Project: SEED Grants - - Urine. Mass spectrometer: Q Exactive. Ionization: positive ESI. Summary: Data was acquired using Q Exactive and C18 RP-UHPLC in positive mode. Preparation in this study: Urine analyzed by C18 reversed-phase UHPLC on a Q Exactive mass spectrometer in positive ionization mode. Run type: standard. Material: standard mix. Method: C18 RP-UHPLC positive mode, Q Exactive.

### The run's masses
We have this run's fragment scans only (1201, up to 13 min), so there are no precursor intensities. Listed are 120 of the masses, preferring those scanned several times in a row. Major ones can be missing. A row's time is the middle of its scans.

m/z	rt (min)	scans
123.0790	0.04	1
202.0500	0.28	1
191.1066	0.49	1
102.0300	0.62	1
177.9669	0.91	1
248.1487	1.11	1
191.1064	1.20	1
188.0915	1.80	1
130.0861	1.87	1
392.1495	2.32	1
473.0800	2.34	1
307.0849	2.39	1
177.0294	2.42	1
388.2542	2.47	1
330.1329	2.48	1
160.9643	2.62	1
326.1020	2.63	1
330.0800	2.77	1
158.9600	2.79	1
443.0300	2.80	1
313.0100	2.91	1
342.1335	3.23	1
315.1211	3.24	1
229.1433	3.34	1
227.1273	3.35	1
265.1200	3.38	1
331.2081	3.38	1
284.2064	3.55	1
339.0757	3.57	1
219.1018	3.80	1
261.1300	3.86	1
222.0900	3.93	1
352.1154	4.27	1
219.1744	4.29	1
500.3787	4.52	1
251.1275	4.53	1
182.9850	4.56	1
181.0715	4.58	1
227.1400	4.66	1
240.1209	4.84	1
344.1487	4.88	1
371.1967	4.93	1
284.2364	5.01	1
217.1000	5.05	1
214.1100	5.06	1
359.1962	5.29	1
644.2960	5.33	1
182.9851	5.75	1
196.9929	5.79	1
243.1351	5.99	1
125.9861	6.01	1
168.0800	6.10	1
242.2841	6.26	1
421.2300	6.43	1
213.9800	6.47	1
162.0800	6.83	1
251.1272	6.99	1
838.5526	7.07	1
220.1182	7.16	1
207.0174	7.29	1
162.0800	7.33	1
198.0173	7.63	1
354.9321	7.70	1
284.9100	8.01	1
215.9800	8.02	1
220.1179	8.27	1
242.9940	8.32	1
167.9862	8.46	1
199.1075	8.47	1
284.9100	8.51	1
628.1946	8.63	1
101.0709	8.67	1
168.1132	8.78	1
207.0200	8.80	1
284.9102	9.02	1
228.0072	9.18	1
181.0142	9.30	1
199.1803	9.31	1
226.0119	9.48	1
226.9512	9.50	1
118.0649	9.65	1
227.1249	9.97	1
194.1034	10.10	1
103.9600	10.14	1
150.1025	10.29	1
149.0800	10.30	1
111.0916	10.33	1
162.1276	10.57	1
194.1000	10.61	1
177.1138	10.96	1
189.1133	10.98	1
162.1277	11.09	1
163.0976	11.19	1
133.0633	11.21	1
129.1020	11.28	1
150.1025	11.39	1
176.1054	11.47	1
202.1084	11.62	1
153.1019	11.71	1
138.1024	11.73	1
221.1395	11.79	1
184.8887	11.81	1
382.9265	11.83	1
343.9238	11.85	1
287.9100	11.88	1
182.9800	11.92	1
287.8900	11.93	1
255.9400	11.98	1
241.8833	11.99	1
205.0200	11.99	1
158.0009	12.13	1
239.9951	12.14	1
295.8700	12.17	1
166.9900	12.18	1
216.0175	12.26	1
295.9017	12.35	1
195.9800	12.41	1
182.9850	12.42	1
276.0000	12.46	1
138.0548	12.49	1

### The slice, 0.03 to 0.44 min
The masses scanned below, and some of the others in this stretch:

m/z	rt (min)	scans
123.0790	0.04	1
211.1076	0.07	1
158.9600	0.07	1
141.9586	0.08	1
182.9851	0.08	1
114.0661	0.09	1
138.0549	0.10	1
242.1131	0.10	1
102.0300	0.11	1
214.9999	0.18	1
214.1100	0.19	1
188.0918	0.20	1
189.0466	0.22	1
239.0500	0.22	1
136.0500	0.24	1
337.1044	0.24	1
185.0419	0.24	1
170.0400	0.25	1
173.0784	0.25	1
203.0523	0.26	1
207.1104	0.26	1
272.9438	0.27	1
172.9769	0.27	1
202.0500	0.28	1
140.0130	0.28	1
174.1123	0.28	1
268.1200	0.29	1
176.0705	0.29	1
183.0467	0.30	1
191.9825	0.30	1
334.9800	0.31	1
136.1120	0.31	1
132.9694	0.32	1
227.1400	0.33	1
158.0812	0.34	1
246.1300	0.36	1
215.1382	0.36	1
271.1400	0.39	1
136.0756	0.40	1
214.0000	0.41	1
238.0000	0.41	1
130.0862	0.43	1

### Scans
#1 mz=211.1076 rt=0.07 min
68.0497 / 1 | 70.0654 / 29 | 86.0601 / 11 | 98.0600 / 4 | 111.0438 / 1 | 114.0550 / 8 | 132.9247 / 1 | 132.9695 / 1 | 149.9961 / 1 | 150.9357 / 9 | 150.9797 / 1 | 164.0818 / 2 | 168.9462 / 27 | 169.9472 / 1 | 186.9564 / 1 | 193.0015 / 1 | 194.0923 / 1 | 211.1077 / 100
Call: Ion C10H15N2O3+, likely [M+H]+ of C10H14N2O3; structure open. Class: Carboxylic acids and derivatives.
Fragment ions:
- m/z 211.1077 C10H15N2O3+ (precursor)
- m/z 114.0550 C5H8NO2+
- m/z 98.0600 C5H8NO+
- m/z 86.0601 C4H8NO+
- m/z 70.0654 C4H8N+
Candidates for C10H14N2O3 [M+H]+, with the chance of each:
- Cyclic-Pro-hyp, O=C1C2CC(O)CN2C(=O)C2CCCN12, p=50%
- something else, p=50%

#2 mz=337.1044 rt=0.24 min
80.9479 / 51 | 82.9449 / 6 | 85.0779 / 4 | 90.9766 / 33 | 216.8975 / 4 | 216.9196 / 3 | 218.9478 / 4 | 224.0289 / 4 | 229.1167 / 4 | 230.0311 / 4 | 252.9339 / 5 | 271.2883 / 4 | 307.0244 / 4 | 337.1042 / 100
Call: Ion formula probably C18H18NaO5+. Another ion of the same compound would help confirm this.

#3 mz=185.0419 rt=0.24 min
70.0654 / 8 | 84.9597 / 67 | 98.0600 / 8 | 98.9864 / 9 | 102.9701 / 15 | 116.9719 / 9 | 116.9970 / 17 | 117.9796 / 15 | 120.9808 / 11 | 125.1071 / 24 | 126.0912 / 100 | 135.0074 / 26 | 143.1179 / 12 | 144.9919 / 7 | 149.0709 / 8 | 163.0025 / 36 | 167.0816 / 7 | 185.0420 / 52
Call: Ion formula probably C6H10NaO5+. A better scan would help confirm this. Some main peaks are unassigned, so the spectrum may be mixed.

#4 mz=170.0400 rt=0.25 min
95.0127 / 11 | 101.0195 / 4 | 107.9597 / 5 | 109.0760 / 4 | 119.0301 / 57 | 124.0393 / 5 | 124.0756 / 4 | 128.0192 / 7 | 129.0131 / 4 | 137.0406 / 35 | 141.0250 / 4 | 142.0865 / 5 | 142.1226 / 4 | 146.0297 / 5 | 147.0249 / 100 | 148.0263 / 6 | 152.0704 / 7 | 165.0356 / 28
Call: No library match. No confident formula. Low-mass fragments fit 95.0127 C5H3O2+.

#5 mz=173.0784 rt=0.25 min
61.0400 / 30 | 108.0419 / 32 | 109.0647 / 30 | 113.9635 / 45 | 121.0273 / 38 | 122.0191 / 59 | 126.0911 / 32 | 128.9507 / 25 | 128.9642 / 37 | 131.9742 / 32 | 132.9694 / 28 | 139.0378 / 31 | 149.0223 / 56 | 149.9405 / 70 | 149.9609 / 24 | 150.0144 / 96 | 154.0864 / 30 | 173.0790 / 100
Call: Likely inorganic or metal-containing ion. A better scan would help confirm this.

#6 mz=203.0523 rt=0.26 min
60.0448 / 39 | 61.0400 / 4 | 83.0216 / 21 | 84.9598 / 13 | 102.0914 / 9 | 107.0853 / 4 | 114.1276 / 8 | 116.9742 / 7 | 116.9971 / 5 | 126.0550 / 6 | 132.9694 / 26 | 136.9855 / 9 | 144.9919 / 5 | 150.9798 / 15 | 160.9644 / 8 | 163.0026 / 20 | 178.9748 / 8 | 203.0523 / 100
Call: Ion formula probably C6H12NaO6+. Another ion of the same compound would help confirm this. Some main peaks are unassigned, so the spectrum may be mixed.

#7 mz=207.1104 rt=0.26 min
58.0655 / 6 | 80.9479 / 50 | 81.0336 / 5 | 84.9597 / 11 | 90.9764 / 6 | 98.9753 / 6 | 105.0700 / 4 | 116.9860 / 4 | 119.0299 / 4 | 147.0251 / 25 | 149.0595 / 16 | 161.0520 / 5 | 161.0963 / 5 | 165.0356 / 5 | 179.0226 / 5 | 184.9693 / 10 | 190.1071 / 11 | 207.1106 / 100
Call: Ion formula probably C9H16N2NaO2+. Another ion of the same compound would help confirm this.

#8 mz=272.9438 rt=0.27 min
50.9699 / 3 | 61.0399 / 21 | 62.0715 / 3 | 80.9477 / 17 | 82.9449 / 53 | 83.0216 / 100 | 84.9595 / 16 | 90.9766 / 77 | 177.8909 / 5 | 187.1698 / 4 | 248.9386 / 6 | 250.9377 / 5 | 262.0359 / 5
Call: Likely inorganic or metal-containing ion.

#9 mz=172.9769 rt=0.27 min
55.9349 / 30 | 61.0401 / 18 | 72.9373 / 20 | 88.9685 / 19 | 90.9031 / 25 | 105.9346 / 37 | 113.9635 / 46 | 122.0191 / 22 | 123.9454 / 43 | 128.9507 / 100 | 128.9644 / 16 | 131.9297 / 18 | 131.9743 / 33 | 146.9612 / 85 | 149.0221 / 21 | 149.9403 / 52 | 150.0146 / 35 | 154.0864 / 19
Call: Likely inorganic or metal-containing ion.

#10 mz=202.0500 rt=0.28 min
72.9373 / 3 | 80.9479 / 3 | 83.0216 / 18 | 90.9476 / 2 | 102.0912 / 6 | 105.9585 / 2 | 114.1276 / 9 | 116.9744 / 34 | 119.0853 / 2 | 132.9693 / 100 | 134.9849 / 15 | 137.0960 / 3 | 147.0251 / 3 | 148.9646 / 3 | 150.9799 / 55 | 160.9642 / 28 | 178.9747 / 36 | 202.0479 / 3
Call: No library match. No confident formula.

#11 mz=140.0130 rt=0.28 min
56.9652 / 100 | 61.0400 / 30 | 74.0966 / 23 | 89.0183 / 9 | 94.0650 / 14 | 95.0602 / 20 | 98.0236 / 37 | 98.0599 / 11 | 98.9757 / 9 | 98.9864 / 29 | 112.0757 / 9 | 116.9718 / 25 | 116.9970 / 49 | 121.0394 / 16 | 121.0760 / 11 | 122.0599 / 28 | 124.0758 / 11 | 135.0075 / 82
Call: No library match. No confident formula.

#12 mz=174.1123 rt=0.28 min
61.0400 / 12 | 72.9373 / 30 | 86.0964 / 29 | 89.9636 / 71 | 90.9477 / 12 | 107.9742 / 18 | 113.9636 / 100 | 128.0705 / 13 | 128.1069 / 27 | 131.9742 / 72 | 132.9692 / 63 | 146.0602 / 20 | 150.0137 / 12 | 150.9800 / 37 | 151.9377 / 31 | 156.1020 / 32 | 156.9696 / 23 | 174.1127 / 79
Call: Composition C8H16NO3+; not identified further. A better scan would help confirm this. Some main peaks are unassigned, so the spectrum may be mixed.

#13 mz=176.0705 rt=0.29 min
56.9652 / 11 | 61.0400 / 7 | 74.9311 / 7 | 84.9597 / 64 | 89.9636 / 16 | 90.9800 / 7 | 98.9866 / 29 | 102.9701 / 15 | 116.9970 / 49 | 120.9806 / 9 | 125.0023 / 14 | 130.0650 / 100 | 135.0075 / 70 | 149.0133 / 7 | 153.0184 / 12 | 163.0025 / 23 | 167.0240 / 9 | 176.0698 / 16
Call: Tentatively Indole-3-acetic acid, O=C(O)Cc1c[nH]c2ccccc12 (C10H9NO2, [M+H]+). Some main peaks are unassigned, so the spectrum may be mixed.

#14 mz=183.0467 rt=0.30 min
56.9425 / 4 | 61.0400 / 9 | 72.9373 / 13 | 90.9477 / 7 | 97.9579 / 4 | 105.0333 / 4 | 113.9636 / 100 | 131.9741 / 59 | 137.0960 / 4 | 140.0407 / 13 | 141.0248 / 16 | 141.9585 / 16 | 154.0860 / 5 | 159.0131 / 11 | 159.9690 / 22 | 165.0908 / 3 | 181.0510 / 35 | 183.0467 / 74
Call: Probably not a sample metabolite as such: iron adduct ion, FeC8H15O+.

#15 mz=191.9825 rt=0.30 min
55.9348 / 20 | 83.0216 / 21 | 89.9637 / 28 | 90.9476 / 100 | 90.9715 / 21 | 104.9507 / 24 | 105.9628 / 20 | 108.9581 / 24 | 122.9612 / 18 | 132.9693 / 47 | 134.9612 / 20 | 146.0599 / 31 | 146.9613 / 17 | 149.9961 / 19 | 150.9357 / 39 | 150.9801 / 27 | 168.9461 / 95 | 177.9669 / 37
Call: Likely inorganic or metal-containing ion.

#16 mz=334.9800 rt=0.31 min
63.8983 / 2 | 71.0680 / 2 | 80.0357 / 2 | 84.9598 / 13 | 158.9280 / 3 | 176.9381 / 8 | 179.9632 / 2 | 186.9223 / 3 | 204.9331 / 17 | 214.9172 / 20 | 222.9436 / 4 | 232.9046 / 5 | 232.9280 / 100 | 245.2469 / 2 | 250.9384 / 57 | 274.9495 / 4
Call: Likely inorganic or metal-containing ion.

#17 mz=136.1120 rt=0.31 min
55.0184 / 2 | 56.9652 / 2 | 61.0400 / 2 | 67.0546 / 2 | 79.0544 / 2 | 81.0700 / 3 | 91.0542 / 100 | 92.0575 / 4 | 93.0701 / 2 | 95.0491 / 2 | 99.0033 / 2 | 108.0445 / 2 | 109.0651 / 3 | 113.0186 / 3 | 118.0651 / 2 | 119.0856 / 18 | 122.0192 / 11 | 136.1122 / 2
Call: Ion formula probably C9H14N+. The call may need more than this one scan.
Fragment ions:
- m/z 136.1122 C9H14N+ (precursor)
- m/z 119.0856 C9H11+
- m/z 91.0542 C7H7+

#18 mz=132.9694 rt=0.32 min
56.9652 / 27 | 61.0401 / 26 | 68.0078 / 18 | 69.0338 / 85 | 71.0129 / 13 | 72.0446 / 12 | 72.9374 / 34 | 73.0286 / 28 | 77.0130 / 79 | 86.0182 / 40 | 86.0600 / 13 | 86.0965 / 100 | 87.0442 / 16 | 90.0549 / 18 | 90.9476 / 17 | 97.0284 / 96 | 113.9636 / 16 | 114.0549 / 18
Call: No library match. No confident formula.

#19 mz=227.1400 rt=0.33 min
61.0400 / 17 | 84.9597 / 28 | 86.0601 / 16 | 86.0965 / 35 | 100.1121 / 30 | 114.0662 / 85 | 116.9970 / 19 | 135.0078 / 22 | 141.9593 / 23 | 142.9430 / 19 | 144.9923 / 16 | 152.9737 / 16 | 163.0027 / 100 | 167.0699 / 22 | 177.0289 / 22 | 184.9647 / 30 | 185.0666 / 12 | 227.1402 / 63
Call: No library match. No confident formula. Low-mass fragments fit 100.1121 C6H14N+, 86.0965 C5H12N+, 86.0601 C4H8NO+. Commonly read as 86.0965 (leucine or isoleucine immonium), though other structures fit.

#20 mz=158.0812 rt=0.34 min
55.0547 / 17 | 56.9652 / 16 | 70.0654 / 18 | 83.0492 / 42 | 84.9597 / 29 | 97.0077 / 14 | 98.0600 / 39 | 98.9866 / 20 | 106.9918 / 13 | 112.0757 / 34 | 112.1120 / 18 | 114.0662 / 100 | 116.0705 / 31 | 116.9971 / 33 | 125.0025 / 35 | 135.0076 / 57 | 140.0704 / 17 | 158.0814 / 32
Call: Ion C7H12NO3+, likely [M+H]+ of C7H11NO3; structure open.

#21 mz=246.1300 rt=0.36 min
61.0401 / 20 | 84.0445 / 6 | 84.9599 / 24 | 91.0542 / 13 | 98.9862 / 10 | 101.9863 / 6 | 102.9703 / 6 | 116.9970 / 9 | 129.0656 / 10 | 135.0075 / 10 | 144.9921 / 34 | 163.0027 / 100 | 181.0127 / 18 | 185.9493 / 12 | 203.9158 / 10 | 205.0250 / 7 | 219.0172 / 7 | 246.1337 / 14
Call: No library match. No confident formula. Low-mass fragments fit 91.0542 C7H7+.

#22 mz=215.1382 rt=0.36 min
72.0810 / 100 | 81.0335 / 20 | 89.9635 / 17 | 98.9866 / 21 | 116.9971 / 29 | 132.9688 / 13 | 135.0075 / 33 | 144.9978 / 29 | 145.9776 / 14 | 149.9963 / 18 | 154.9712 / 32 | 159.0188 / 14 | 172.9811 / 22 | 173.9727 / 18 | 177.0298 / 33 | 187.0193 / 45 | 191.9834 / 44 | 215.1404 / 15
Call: Ion formula probably C10H19N2O3+. A better scan would help confirm this. Some main peaks are unassigned, so the spectrum may be mixed.

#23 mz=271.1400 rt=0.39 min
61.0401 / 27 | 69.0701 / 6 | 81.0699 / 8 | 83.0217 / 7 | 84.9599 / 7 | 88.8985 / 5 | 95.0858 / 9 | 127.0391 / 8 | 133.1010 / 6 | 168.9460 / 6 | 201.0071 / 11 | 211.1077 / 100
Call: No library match. Ranked ion formulas (unconfirmed): C11H19N4O4+ 0.36. Low-mass fragments fit 133.1010 C10H13+, 95.0858 C7H11+, 81.0699 C6H9+, 69.0701 C5H9+.

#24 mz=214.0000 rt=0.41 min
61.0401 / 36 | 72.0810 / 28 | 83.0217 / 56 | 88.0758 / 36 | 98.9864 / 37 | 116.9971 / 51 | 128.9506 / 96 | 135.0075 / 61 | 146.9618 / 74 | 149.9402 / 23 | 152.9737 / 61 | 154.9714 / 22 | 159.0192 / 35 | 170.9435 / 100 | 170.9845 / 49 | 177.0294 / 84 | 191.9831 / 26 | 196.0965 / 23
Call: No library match. No confident formula.

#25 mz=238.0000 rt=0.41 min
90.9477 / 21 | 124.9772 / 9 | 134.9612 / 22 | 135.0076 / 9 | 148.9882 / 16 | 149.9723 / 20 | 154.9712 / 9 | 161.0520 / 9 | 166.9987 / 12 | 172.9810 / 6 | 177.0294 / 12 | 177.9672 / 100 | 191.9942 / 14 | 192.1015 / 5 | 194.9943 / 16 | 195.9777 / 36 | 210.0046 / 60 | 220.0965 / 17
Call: Likely inorganic or metal-containing ion.

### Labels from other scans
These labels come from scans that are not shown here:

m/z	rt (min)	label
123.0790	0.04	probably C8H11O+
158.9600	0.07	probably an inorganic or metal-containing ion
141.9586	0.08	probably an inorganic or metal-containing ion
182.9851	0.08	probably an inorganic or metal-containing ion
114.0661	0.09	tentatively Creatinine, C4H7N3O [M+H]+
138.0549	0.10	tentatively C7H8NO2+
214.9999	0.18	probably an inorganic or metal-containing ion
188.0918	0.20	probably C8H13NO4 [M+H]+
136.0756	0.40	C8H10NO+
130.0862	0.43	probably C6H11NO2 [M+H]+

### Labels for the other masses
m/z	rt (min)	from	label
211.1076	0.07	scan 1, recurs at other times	probably C10H14N2O3 [M+H]+ (perhaps background, or a peak's tail)
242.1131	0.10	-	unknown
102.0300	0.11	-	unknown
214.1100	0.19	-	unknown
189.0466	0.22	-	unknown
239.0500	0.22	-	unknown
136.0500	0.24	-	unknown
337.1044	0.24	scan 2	tentatively C18H18NaO5+
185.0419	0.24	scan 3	tentatively C6H10NaO5+ (the spectrum may be mixed)
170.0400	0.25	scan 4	unknown
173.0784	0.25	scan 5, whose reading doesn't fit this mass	unknown
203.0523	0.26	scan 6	tentatively C6H12NaO6+ (the spectrum may be mixed)
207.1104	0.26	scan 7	tentatively C9H16N2NaO2+
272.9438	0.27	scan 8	probably an inorganic or metal-containing ion
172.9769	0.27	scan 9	probably an inorganic or metal-containing ion
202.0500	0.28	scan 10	unknown
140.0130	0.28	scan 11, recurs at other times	unknown (perhaps background, or a peak's tail)
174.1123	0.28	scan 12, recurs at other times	probably C8H16NO3+ (the spectrum may be mixed) (perhaps background, or a peak's tail)
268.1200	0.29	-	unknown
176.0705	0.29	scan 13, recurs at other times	tentatively Indole-3-acetic acid, C10H9NO2 [M+H]+ (the spectrum may be mixed) (perhaps background, or a peak's tail)
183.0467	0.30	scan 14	probably an iron adduct ion
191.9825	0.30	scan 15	probably an inorganic or metal-containing ion
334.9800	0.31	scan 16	probably an inorganic or metal-containing ion
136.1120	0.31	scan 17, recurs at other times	tentatively C9H14N+ (perhaps background, or a peak's tail)
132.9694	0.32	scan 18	unknown
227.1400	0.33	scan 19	unknown
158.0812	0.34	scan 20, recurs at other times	probably C7H11NO3 [M+H]+ (perhaps background, or a peak's tail)
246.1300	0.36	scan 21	unknown
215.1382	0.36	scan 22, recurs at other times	tentatively C10H19N2O3+ (the spectrum may be mixed) (perhaps background, or a peak's tail)
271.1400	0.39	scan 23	unknown
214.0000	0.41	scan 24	unknown
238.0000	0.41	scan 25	probably an inorganic or metal-containing ion